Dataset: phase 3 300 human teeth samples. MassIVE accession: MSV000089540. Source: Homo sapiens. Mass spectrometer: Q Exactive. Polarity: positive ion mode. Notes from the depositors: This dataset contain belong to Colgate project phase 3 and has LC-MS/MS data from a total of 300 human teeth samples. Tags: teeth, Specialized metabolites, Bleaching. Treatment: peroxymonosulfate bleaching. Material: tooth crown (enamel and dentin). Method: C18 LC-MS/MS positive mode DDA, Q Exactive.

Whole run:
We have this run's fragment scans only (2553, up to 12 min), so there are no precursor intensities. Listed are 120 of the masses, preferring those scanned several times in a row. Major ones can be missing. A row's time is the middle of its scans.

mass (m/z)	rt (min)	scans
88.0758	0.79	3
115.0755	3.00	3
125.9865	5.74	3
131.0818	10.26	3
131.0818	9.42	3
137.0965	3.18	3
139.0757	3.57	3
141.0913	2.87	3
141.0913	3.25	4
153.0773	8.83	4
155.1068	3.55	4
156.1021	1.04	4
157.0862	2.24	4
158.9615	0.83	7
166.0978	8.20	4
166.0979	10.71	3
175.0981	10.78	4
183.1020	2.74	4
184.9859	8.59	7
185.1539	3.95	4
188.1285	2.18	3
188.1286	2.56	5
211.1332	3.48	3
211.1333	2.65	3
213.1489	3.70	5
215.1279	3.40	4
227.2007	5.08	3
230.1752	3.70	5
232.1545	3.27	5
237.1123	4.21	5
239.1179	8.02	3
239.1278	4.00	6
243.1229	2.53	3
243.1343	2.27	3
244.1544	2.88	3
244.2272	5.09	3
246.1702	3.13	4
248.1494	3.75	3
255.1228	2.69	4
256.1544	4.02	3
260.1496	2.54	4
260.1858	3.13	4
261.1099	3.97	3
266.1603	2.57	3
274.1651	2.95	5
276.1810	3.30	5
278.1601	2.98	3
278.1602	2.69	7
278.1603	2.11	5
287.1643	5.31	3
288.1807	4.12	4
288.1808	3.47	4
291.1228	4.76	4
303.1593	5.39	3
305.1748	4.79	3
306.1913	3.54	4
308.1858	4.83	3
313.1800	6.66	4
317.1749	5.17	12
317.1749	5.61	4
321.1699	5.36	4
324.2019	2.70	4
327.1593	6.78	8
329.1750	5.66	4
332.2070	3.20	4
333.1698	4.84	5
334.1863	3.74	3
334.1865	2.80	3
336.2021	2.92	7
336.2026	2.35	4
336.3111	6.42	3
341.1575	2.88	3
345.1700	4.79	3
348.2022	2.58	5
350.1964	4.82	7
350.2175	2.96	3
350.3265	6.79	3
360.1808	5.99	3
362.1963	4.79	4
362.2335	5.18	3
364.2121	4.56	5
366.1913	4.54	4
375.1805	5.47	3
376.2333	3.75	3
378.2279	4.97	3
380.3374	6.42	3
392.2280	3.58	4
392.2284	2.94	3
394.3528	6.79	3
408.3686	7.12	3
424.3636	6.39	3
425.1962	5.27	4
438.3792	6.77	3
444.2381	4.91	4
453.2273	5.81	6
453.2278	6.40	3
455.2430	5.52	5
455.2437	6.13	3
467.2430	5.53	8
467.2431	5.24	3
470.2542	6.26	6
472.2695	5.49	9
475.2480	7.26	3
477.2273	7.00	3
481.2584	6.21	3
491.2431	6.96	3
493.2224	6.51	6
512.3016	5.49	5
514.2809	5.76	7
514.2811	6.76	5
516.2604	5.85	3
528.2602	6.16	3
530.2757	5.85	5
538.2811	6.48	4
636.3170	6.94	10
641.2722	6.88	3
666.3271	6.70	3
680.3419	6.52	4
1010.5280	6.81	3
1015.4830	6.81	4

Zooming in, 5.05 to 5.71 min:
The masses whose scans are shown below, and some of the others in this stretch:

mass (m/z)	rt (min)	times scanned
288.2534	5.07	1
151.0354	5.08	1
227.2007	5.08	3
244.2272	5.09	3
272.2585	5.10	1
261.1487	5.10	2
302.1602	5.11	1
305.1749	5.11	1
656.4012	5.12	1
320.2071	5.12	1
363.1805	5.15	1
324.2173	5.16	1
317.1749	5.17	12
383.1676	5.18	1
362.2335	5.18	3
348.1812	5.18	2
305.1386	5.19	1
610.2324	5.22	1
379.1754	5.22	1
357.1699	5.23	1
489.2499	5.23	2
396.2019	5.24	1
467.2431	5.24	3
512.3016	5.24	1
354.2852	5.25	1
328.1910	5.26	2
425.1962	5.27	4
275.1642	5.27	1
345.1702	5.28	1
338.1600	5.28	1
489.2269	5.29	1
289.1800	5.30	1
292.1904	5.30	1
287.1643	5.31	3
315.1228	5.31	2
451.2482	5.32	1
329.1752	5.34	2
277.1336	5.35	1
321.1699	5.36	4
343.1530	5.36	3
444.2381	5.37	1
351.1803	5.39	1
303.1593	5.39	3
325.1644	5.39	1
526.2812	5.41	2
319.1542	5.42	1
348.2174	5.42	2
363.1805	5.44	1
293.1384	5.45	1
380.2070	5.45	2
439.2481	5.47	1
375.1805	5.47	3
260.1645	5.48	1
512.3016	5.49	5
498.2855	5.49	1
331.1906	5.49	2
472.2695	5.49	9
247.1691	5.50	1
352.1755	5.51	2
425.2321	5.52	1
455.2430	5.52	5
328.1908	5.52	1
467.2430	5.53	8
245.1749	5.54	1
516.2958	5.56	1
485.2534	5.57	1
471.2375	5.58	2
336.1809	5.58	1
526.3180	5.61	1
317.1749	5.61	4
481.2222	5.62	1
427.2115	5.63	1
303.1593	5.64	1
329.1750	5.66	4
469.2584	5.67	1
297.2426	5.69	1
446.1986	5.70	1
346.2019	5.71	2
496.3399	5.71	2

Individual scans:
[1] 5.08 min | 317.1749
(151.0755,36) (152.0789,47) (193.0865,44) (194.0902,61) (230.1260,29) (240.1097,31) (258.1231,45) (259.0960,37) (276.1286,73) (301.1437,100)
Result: Composition C19H25O4+; not identified further. A better scan would help confirm this.

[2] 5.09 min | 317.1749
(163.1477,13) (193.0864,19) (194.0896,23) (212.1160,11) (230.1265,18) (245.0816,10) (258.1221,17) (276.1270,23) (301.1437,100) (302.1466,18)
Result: Ion C19H25O4+, likely [M+H]+ of C19H24O4; structure open. A better scan would help confirm this.
Structure candidates for C19H24O4 [M+H]+, most likely first: 0.11 CC1CCCC2(C)C1=C(O)C(=O)c1cc(C(C)C)c(O)c(O)c12; 0.89 something else
Peak formulas, by exact mass: m/z 163.1477 C12H19+ (loss of C7H6O4); m/z 193.0864 C11H13O3+ (loss of C8H12O); m/z 245.0816 C14H13O4+ (loss of C5H12); m/z 301.1437 C18H21O4+ (loss of CH4)

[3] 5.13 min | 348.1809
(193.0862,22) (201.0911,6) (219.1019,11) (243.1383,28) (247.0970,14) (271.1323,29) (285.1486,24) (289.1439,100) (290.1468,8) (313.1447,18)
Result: Ion C19H26NO5+, likely [M+NH4]+ of C19H22O5; structure open.
Peak formulas, by exact mass: m/z 193.0862 C11H13O3+ (loss of C8H13NO2); m/z 201.0911 C13H13O2+ (loss of C6H13NO3); m/z 219.1019 C13H15O3+ (loss of C6H11NO2); m/z 243.1383 C16H19O2+ (loss of C3H7NO3); m/z 247.0970 C14H15O4+ (loss of C5H11NO); m/z 271.1323 C17H19O3+ (loss of C2H7NO2); m/z 285.1486 C18H21O3+ (loss of CH5NO2); m/z 289.1439 C17H21O4+ (loss of C2H5NO); m/z 313.1447 C19H21O4+ (loss of H2O + NH3)

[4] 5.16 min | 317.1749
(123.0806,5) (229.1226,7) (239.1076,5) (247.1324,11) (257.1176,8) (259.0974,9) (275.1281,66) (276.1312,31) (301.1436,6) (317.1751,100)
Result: Ion C19H25O4+, likely [M+H]+ of C19H24O4; structure open.
Peak formulas, by exact mass: m/z 229.1226 C15H17O2+ (loss of C4H8O2); m/z 239.1076 C16H15O2+; m/z 247.1324 C15H19O3+ (loss of C4H6O); m/z 257.1176 C16H17O3+ (loss of C3H8O); m/z 259.0974 C15H15O4+ (loss of C4H10); m/z 275.1281 C16H19O4+ (loss of C3H6); m/z 301.1436 C18H21O4+ (loss of CH4); m/z 317.1751 precursor

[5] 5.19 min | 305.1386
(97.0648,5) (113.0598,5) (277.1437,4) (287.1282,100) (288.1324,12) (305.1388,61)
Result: Ion C17H21O5+, likely [M+H]+ of C17H20O5; structure open.
Peak formulas, by exact mass: m/z 97.0648 C6H9O+; m/z 113.0598 C6H9O2+ (loss of C11H12O3); m/z 277.1437 C16H21O4+ (loss of CO); m/z 287.1282 C17H19O4+ (loss of H2O); m/z 305.1388 precursor

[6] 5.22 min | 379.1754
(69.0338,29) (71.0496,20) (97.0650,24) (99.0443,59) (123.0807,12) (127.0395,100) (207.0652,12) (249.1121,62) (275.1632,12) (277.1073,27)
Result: Ion C20H27O7+, likely [M+H]+ of C20H26O7; structure open.
Peak formulas, by exact mass: m/z 69.0338 C4H5O+; m/z 71.0496 C4H7O+; m/z 97.0650 C6H9O+; m/z 99.0443 C5H7O2+; m/z 127.0395 C6H7O3+; m/z 207.0652 C11H11O4+ (loss of C9H16O3); m/z 249.1121 C14H17O4+ (loss of C6H10O3); m/z 277.1073 C15H17O5+ (loss of C5H10O2)

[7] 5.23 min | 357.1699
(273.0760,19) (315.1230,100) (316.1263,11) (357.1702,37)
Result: Ion formula probably C21H25O5+.
Peak formulas, by exact mass: m/z 273.0760 C15H13O5+ (loss of C6H12); m/z 315.1230 C18H19O5+ (loss of C3H6); m/z 357.1702 precursor

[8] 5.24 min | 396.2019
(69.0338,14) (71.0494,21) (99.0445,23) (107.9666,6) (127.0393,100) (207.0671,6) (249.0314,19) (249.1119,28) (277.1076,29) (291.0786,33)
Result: Elutes with scan 6, and together they fit one molecule, C20H26O7, as [M+H]+ there and [M+NH4]+ here. The ion is then C20H30NO7+.
Peak formulas, by exact mass: m/z 69.0338 C4H5O+; m/z 71.0494 C4H7O+; m/z 99.0445 C5H7O2+; m/z 127.0393 C6H7O3+; m/z 249.1119 C14H17O4+ (loss of C6H13NO3); m/z 277.1076 C15H17O5+ (loss of C5H13NO2)

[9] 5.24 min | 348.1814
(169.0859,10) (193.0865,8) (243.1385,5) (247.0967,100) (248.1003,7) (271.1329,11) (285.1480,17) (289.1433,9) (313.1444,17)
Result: Ion C19H26NO5+, likely [M+NH4]+ of C19H22O5; structure open.
Peak formulas, by exact mass: m/z 169.0859 C9H13O3+ (loss of C10H13NO2); m/z 193.0865 C11H13O3+ (loss of C8H13NO2); m/z 243.1385 C16H19O2+ (loss of C3H7NO3); m/z 247.0967 C14H15O4+ (loss of C5H11NO); m/z 271.1329 C17H19O3+ (loss of C2H7NO2); m/z 285.1480 C18H21O3+ (loss of CH5NO2); m/z 289.1433 C17H21O4+ (loss of C2H5NO); m/z 313.1444 C19H21O4+ (loss of H2O + NH3)

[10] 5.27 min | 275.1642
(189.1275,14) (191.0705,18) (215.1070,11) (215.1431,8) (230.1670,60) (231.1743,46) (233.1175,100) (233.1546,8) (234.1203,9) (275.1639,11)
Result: Composition C17H23O3+; not identified further.
Peak formulas, by exact mass: m/z 189.1275 C13H17O+ (loss of C4H6O2); m/z 191.0705 C11H11O3+ (loss of C6H12); m/z 215.1070 C14H15O2+ (loss of C3H8O); m/z 215.1431 C15H19O+ (loss of C2H4O2); m/z 230.1670 C16H22O+•; m/z 231.1743 C16H23O+ (loss of CO2); m/z 233.1175 C14H17O3+ (loss of C3H6); m/z 233.1546 C15H21O2+ (loss of C2H2O); m/z 275.1639 precursor

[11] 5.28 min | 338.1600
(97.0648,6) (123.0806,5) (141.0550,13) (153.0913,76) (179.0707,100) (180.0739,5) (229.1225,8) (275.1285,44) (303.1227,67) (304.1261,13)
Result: Ion C17H24NO6+, likely [M+NH4]+ of C17H20O6; structure open.
Peak formulas, by exact mass: m/z 97.0648 C6H9O+; m/z 141.0550 C7H9O3+ (loss of C10H15NO3); m/z 153.0913 C9H13O2+ (loss of C8H11NO4); m/z 179.0707 C10H11O3+ (loss of C7H13NO3); m/z 229.1225 C15H17O2+ (loss of C2H7NO4); m/z 275.1285 C16H19O4+ (loss of CH5NO2); m/z 303.1227 C17H19O5+ (loss of H2O + NH3)

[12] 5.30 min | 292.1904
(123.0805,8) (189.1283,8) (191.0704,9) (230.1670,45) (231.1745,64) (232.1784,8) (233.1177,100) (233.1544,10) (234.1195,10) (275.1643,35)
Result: Ion formula probably C17H26NO3+.
Peak formulas, by exact mass: m/z 189.1283 C13H17O+ (loss of C4H9NO2); m/z 191.0704 C11H11O3+ (loss of C6H15N); m/z 230.1670 C16H22O+•; m/z 231.1745 C16H23O+ (loss of CH3NO2); m/z 233.1177 C14H17O3+ (loss of C3H9N); m/z 233.1544 C15H21O2+ (loss of C2H5NO); m/z 275.1643 C17H23O3+ (loss of NH3)

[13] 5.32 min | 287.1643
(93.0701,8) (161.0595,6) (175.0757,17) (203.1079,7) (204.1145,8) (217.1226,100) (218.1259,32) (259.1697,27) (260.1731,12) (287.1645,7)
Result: Composition C18H23O3+; not identified further.
Peak formulas, by exact mass: m/z 93.0701 C7H9+ (loss of C11H14O3); m/z 161.0595 C10H9O2+ (loss of C8H14O); m/z 175.0757 C11H11O2+ (loss of C7H12O); m/z 203.1079 C13H15O2+ (loss of C5H8O); m/z 217.1226 C14H17O2+ (loss of C4H6O); m/z 259.1697 C17H23O2+ (loss of CO); m/z 287.1645 precursor

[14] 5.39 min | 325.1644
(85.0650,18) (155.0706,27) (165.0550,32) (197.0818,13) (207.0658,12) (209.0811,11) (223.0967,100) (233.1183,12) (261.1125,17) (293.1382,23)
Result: Mass differences fit CH4O to 293.1382. Candidate ion formulas, none certain: C17H25O6+, score 0.79. Top candidate: [M+H]+ of C17H24O6. Assuming C17H25O6+: assigned ions: 293.1382 C16H21O5+, 261.1125 C15H17O4+, 233.1183 C14H17O3+, 223.0967 C12H15O4+, 209.0811 C11H13O4+, 207.0658 C11H11O4+, 197.0818 C10H13O4+, 165.0550 C9H9O3+, 155.0706 C8H11O3+, 85.0650 C5H9O+. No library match.

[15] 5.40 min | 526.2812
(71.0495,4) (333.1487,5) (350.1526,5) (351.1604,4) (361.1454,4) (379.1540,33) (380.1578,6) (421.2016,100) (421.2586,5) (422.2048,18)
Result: Ion formula probably C30H40NO7+. This ion alone may not settle the call.
Peak formulas, by exact mass: m/z 71.0495 C4H7O+; m/z 333.1487 C22H21O3+ (loss of C8H19NO4); m/z 351.1604 C22H23O4+ (loss of C8H17NO3); m/z 379.1540 C23H23O5+ (loss of C7H17NO2); m/z 421.2016 C26H29O5+ (loss of C4H11NO2); m/z 421.2586 C24H37O6+ (loss of C6H3NO)

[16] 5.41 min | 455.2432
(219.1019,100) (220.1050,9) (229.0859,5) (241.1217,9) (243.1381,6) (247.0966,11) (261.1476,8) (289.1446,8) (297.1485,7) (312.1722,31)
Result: Ion formula probably C27H35O6+.
Peak formulas, by exact mass: m/z 219.1019 C13H15O3+; m/z 229.0859 C14H13O3+; m/z 241.1217 C16H17O2+; m/z 243.1381 C16H19O2+; m/z 247.0966 C14H15O4+; m/z 289.1446 C17H21O4+ (loss of C10H14O2); m/z 297.1485 C19H21O3+ (loss of C8H14O3); m/z 312.1722 C20H24O3+•

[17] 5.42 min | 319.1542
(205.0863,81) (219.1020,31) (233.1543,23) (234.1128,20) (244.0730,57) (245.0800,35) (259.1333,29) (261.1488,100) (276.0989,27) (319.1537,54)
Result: Composition C18H23O5+; not identified further. A better scan would help confirm this.
Peak formulas, by exact mass: m/z 205.0863 C12H13O3+ (loss of C6H10O2); m/z 219.1020 C13H15O3+ (loss of C5H8O2); m/z 233.1543 C15H21O2+ (loss of C3H2O3); m/z 244.0730 C14H12O4+•; m/z 245.0800 C14H13O4+ (loss of C4H10O); m/z 259.1333 C16H19O3+ (loss of C2H4O2); m/z 261.1488 C16H21O3+ (loss of C2H2O2); m/z 276.0989 C15H16O5+•; m/z 319.1537 precursor

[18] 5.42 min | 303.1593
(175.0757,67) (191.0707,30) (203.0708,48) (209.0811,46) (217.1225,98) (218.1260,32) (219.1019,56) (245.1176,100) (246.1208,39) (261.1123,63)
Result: Composition C18H23O4+; not identified further.
Peak formulas, by exact mass: m/z 175.0757 C11H11O2+ (loss of C7H12O2); m/z 191.0707 C11H11O3+ (loss of C7H12O); m/z 203.0708 C12H11O3+ (loss of C6H12O); m/z 209.0811 C11H13O4+ (loss of C7H10); m/z 217.1225 C14H17O2+ (loss of C4H6O2); m/z 219.1019 C13H15O3+ (loss of C5H8O); m/z 245.1176 C15H17O3+ (loss of C3H6O); m/z 261.1123 C15H17O4+ (loss of C3H6)

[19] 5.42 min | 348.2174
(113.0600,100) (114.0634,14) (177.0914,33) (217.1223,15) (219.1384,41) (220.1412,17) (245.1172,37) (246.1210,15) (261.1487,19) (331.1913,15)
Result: Ion C20H30NO4+, likely [M+NH4]+ of C20H26O4; structure open.
Peak formulas, by exact mass: m/z 113.0600 C6H9O2+; m/z 177.0914 C11H13O2+ (loss of C9H17NO2); m/z 217.1223 C14H17O2+ (loss of C6H13NO2); m/z 219.1384 C14H19O2+ (loss of C6H11NO2); m/z 245.1172 C15H17O3+ (loss of C5H13NO); m/z 261.1487 C16H21O3+ (loss of C4H9NO); m/z 331.1913 C20H27O4+ (loss of NH3)

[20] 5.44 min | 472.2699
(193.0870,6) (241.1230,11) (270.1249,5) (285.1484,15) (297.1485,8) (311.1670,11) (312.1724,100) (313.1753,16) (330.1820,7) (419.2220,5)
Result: Ion C27H38NO6+, likely [M+NH4]+ of C27H34O6; structure open.
Peak formulas, by exact mass: m/z 193.0870 C11H13O3+; m/z 241.1230 C16H17O2+; m/z 285.1484 C18H21O3+ (loss of C9H17NO3); m/z 297.1485 C19H21O3+ (loss of C8H17NO3); m/z 312.1724 C20H24O3+•; m/z 419.2220 C27H31O4+ (loss of 2 H2O + NH3)

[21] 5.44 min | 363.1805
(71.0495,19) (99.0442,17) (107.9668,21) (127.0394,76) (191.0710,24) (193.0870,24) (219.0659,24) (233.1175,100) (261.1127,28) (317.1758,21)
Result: Ion C20H27O6+, likely [M+H]+ of C20H26O6; structure open.
Peak formulas, by exact mass: m/z 71.0495 C4H7O+; m/z 99.0442 C5H7O2+; m/z 127.0394 C6H7O3+; m/z 191.0710 C11H11O3+ (loss of C9H16O3); m/z 193.0870 C11H13O3+ (loss of C9H14O3); m/z 219.0659 C12H11O4+ (loss of C8H16O2); m/z 233.1175 C14H17O3+ (loss of C6H10O3); m/z 261.1127 C15H17O4+ (loss of C5H10O2); m/z 317.1758 C19H25O4+ (loss of CH2O2)

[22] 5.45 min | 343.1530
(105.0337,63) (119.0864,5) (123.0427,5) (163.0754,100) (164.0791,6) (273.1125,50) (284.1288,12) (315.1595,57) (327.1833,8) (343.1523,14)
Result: Likely Di(propylene glycol) dibenzoate, CC(COCC(C)OC(=O)c1ccccc1)OC(=O)c1ccccc1 or a close isomer (C20H22O5, [M+H]+).
Structure candidates for C20H22O5 [M+H]+, most likely first: 0.27 Di(propylene glycol) dibenzoate, CC(COCC(C)OC(=O)c1ccccc1)OC(=O)c1ccccc1; 0.13 2-(2-benzoyloxypropoxy)propyl benzoate, CC(COC(=O)c1ccccc1)OCC(C)OC(=O)c1ccccc1; 0.06 3-(3-benzoyloxypropoxy)propyl benzoate, O=C(OCCCOCCCOC(=O)c1ccccc1)c1ccccc1; 0.54 something else
Peak formulas, by exact mass: m/z 105.0337 C7H5O+; m/z 119.0864 C9H11+; m/z 163.0754 C10H11O2+ (loss of C10H12O3); m/z 273.1125 C16H17O4+ (loss of C4H6O); m/z 315.1595 C19H23O4+ (loss of CO); m/z 343.1523 precursor

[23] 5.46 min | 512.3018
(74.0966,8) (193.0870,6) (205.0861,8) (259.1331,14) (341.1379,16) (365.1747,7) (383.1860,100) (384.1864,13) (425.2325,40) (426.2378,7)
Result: Candidate ion formulas, none certain: C30H42NO6+, score 0.69. Assuming C30H42NO6+: peaks explained: 425.2325 C26H33O5+, 383.1860 C23H27O5+, 365.1747 C23H25O4+, 341.1379 C20H21O5+, 259.1331 C16H19O3+, 205.0861 C12H13O3+, 193.0870 C11H13O3+, 74.0966 C4H12N+. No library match.

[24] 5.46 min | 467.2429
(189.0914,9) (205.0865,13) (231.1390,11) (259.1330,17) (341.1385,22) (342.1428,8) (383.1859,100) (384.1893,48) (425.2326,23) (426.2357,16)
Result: Ion formula probably C28H35O6+.
Peak formulas, by exact mass: m/z 189.0914 C12H13O2+; m/z 205.0865 C12H13O3+; m/z 231.1390 C15H19O2+; m/z 259.1330 C16H19O3+; m/z 341.1385 C20H21O5+ (loss of C8H14O); m/z 383.1859 C23H27O5+ (loss of C5H8O); m/z 425.2326 C26H33O5+ (loss of C2H2O)

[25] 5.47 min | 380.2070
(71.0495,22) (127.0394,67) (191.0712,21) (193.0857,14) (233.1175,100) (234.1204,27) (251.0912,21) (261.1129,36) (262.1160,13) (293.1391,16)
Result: Elutes with scan 21, and the two masses fit one molecule, C20H26O6, as [M+H]+ there and [M+NH4]+ here. So this ion is probably C20H30NO6+.
Peak formulas, by exact mass: m/z 71.0495 C4H7O+; m/z 127.0394 C6H7O3+; m/z 191.0712 C11H11O3+ (loss of C9H19NO3); m/z 193.0857 C11H13O3+ (loss of C9H17NO3); m/z 233.1175 C14H17O3+ (loss of C6H13NO3); m/z 251.0912 C13H15O5+ (loss of C7H15NO); m/z 261.1129 C15H17O4+ (loss of C5H13NO2); m/z 293.1391 C16H21O5+ (loss of C4H9NO)

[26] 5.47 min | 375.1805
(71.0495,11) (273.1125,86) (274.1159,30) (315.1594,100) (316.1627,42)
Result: Ion C21H27O6+, likely [M+H]+ of C21H26O6; structure open.
Peak formulas, by exact mass: m/z 71.0495 C4H7O+; m/z 273.1125 C16H17O4+ (loss of C5H10O2); m/z 315.1594 C19H23O4+ (loss of C2H4O2)

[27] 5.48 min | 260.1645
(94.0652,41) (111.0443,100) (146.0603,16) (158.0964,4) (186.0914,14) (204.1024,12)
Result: Ion C16H22NO2+, likely [M+H]+ of C16H21NO2; structure open. Likely class: Benzene and substituted derivatives.
Peak formulas, by exact mass: m/z 94.0652 C6H8N+ (loss of C10H14O2); m/z 111.0443 C6H7O2+ (loss of C10H15N); m/z 146.0603 C9H8NO+ (loss of C7H14O); m/z 158.0964 C11H12N+ (loss of C5H10O2); m/z 186.0914 C12H12NO+ (loss of C4H10O); m/z 204.1024 C12H14NO2+ (loss of C4H8)

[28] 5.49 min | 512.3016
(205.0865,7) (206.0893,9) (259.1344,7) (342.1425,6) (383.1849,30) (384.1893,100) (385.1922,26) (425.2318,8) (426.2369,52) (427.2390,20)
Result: Ion formula probably C30H42NO6+. This ion alone may not settle the call.

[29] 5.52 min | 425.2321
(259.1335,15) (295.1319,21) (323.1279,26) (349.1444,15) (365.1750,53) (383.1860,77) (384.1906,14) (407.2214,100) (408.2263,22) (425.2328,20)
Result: Composition C26H33O5+; not identified further.
Peak formulas, by exact mass: m/z 259.1335 C16H19O3+ (loss of C10H14O2); m/z 295.1319 C19H19O3+ (loss of C7H14O2); m/z 323.1279 C20H19O4+ (loss of C6H14O); m/z 365.1750 C23H25O4+ (loss of C3H8O); m/z 383.1860 C23H27O5+ (loss of C3H6); m/z 407.2214 C26H31O4+ (loss of H2O); m/z 425.2328 precursor

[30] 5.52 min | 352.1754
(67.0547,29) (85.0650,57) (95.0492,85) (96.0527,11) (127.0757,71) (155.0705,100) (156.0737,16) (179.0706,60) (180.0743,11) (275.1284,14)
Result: Ion C18H26NO6+, likely [M+NH4]+ of C18H22O6; structure open.
Peak formulas, by exact mass: m/z 67.0547 C5H7+; m/z 85.0650 C5H9O+; m/z 95.0492 C6H7O+; m/z 127.0757 C7H11O2+; m/z 155.0705 C8H11O3+ (loss of C10H15NO3); m/z 179.0706 C10H11O3+ (loss of C8H15NO3); m/z 275.1284 C16H19O4+ (loss of C2H7NO2)

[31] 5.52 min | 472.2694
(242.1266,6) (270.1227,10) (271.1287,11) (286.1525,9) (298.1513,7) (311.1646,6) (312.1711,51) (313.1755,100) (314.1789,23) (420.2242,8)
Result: Ion formula probably C27H38NO6+. This ion alone may not settle the call. Some main peaks are unassigned, so the spectrum may be mixed.

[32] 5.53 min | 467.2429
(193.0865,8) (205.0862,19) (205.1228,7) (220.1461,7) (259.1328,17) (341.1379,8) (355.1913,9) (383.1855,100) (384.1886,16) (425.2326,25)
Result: Ion formula probably C28H35O6+.
Peak formulas, by exact mass: m/z 193.0865 C11H13O3+; m/z 205.0862 C12H13O3+; m/z 205.1228 C13H17O2+; m/z 259.1328 C16H19O3+; m/z 341.1379 C20H21O5+ (loss of C8H14O); m/z 355.1913 C22H27O4+ (loss of C6H8O2); m/z 383.1855 C23H27O5+ (loss of C5H8O); m/z 425.2326 C26H33O5+ (loss of C2H2O)

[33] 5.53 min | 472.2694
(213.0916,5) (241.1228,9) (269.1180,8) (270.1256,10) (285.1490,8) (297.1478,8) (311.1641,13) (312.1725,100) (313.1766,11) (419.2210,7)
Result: Ion C27H38NO6+, likely [M+NH4]+ of C27H34O6; structure open.
Peak formulas, by exact mass: m/z 213.0916 C14H13O2+; m/z 241.1228 C16H17O2+; m/z 269.1180 C17H17O3+; m/z 270.1256 C17H18O3+•; m/z 285.1490 C18H21O3+ (loss of C9H17NO3); m/z 297.1478 C19H21O3+ (loss of C8H17NO3); m/z 311.1641 C20H23O3+ (loss of C7H15NO3); m/z 312.1725 C20H24O3+•; m/z 419.2210 C27H31O4+ (loss of 2 H2O + NH3)

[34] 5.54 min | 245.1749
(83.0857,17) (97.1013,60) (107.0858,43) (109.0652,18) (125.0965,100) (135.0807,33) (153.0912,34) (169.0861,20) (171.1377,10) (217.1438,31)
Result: Ion C13H25O4+, likely [M+H]+ of C13H24O4; structure open. Likely class: Fatty Acyls.
Peak formulas, by exact mass: m/z 83.0857 C6H11+ (loss of C7H14O4); m/z 97.1013 C7H13+ (loss of C6H12O4); m/z 107.0858 C8H11+; m/z 109.0652 C7H9O+; m/z 125.0965 C8H13O+ (loss of C5H12O3); m/z 171.1377 C10H19O2+ (loss of C3H6O2); m/z 217.1438 C11H21O4+ (loss of C2H4)

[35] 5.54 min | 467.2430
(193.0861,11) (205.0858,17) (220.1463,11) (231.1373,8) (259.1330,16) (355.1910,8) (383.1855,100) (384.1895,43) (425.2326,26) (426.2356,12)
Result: Ion formula probably C28H35O6+.
Peak formulas, by exact mass: m/z 193.0861 C11H13O3+; m/z 205.0858 C12H13O3+; m/z 220.1463 C14H20O2+•; m/z 231.1373 C15H19O2+; m/z 259.1330 C16H19O3+; m/z 355.1910 C22H27O4+ (loss of C6H8O2); m/z 383.1855 C23H27O5+ (loss of C5H8O); m/z 425.2326 C26H33O5+ (loss of C2H2O)

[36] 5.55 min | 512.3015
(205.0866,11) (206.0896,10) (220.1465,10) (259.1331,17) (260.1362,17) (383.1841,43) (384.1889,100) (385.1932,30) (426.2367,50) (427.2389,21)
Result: Ion formula probably C30H42NO6+. A better scan would help confirm this.

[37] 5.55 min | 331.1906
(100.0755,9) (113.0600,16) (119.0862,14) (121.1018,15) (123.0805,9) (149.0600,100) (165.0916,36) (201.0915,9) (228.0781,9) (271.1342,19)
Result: Comes out with scan 19, and together they fit one molecule, C20H26O4, as [M+NH4]+ there and [M+H]+ here. The ion is then C20H27O4+.
Peak formulas, by exact mass: m/z 113.0600 C6H9O2+; m/z 119.0862 C9H11+; m/z 121.1018 C9H13+; m/z 149.0600 C9H9O2+ (loss of C11H18O2); m/z 165.0916 C10H13O2+ (loss of C10H14O2); m/z 201.0915 C13H13O2+ (loss of C7H14O2); m/z 271.1342 C17H19O3+ (loss of C3H8O)

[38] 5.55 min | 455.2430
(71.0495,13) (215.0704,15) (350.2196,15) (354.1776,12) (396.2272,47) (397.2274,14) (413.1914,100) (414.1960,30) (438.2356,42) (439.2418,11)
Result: Appears at about the same time as scan 20, and together they fit one molecule, C27H34O6, as [M+NH4]+ there and [M+H]+ here. The ion is then C27H35O6+.

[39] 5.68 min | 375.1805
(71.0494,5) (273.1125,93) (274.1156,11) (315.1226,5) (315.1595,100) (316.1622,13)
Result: Ion C21H27O6+, likely [M+H]+ of C21H26O6; structure open.
Peak formulas, by exact mass: m/z 71.0494 C4H7O+; m/z 273.1125 C16H17O4+ (loss of C5H10O2); m/z 315.1226 C18H19O5+ (loss of C3H8O); m/z 315.1595 C19H23O4+ (loss of C2H4O2)

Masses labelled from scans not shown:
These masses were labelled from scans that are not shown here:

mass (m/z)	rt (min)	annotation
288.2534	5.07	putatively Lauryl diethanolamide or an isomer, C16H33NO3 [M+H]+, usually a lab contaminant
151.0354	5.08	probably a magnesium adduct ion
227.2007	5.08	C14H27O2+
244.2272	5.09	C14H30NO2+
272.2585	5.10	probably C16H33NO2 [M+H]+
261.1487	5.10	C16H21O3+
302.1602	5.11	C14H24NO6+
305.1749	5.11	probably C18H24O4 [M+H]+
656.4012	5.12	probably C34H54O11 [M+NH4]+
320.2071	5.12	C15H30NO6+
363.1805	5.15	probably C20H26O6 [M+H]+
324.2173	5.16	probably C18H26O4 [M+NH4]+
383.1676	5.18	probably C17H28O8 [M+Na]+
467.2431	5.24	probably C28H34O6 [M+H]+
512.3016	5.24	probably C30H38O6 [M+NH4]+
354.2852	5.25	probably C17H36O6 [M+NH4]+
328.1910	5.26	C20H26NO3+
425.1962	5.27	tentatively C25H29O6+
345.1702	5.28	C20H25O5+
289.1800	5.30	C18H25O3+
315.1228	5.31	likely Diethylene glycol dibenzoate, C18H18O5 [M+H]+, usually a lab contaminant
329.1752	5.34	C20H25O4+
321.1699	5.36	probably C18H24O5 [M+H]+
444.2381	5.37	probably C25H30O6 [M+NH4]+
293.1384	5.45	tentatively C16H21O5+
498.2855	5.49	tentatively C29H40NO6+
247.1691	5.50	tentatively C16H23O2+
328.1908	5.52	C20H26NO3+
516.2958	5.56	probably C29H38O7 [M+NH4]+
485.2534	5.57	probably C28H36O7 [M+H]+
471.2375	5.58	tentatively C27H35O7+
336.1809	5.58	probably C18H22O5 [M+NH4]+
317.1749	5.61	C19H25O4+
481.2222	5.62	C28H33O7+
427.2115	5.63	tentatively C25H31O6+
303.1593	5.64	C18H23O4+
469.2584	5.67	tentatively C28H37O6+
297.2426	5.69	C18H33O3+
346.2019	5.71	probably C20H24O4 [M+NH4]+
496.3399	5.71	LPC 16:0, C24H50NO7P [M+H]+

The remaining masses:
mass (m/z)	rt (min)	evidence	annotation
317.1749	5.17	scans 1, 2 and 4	probably C19H24O4 [M+H]+
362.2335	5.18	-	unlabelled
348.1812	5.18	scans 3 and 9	probably C19H22O5 [M+NH4]+
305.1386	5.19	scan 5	probably C17H20O5 [M+H]+
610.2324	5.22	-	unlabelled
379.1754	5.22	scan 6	probably C20H26O7 [M+H]+
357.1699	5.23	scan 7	tentatively C21H25O5+
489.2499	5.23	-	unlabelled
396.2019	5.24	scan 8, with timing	probably [M+NH4]+ of the molecule that gives 379.1754 (C20H26O7)
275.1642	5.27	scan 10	C17H23O3+
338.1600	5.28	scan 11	probably C17H20O6 [M+NH4]+
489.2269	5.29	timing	probably [M+Na]+ of the molecule that gives 467.2431 (C28H34O6)
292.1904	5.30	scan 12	tentatively C17H26NO3+
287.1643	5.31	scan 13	C18H23O3+
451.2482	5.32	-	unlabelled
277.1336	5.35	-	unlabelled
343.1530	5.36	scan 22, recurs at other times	likely Di(propylene glycol) dibenzoate or an isomer, C20H22O5 [M+H]+, usually a lab contaminant (perhaps background, or a peak's tail)
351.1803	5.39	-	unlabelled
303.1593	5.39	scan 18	C18H23O4+
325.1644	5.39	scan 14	unlabelled
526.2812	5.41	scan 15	tentatively C30H40NO7+
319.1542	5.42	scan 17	probably C18H23O5+
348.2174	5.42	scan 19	probably C20H26O4 [M+NH4]+
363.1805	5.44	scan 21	probably C20H26O6 [M+H]+
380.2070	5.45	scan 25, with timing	probably [M+NH4]+ of the molecule that gives 363.1805 (C20H26O6)
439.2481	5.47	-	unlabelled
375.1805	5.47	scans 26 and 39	probably C21H26O6 [M+H]+
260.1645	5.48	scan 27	probably C16H21NO2 [M+H]+
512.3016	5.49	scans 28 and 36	tentatively C30H42NO6+
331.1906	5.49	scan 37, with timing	probably [M+H]+ of the molecule that gives 348.2174 (C20H26O4)
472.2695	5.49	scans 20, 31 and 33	probably C27H34O6 [M+NH4]+
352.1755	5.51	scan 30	probably C18H22O6 [M+NH4]+
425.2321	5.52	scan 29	C26H33O5+
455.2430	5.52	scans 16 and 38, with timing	probably [M+H]+ of the molecule that gives 472.2695 (C27H34O6)
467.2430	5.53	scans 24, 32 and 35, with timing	probably [M+H-H2O]+ of the molecule that gives 485.2534 (C28H36O7)
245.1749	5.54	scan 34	probably C13H24O4 [M+H]+
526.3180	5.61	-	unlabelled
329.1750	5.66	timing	probably [M+H]+ of the molecule that gives 346.2019 (C20H24O4)
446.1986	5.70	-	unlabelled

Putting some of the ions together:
- At 5.22 min, 2 masses probably come from one molecule, C20H26O7: 379.1754 [M+H]+ and 396.2019 [M+NH4]+.
- At 5.24 min, 2 masses probably come from one molecule, C28H34O6: 467.2431 [M+H]+ and 489.2269 [M+Na]+.
- At 5.42 min, 2 masses probably come from one molecule, C20H26O4: 348.2174 [M+NH4]+ and 331.1906 [M+H]+.
- At 5.44 min, 2 masses probably come from one molecule, C20H26O6: 363.1805 [M+H]+ and 380.2070 [M+NH4]+.
- At 5.49 min, 2 masses probably come from one molecule, C27H34O6: 472.2695 [M+NH4]+ and 455.2430 [M+H]+.
- At 5.57 min, 2 masses probably come from one molecule, C28H36O7: 485.2534 [M+H]+ and 467.2430 [M+H-H2O]+.
- At 5.71 min, 2 masses probably come from one molecule, C20H24O4: 346.2019 [M+NH4]+ and 329.1750 [M+H]+.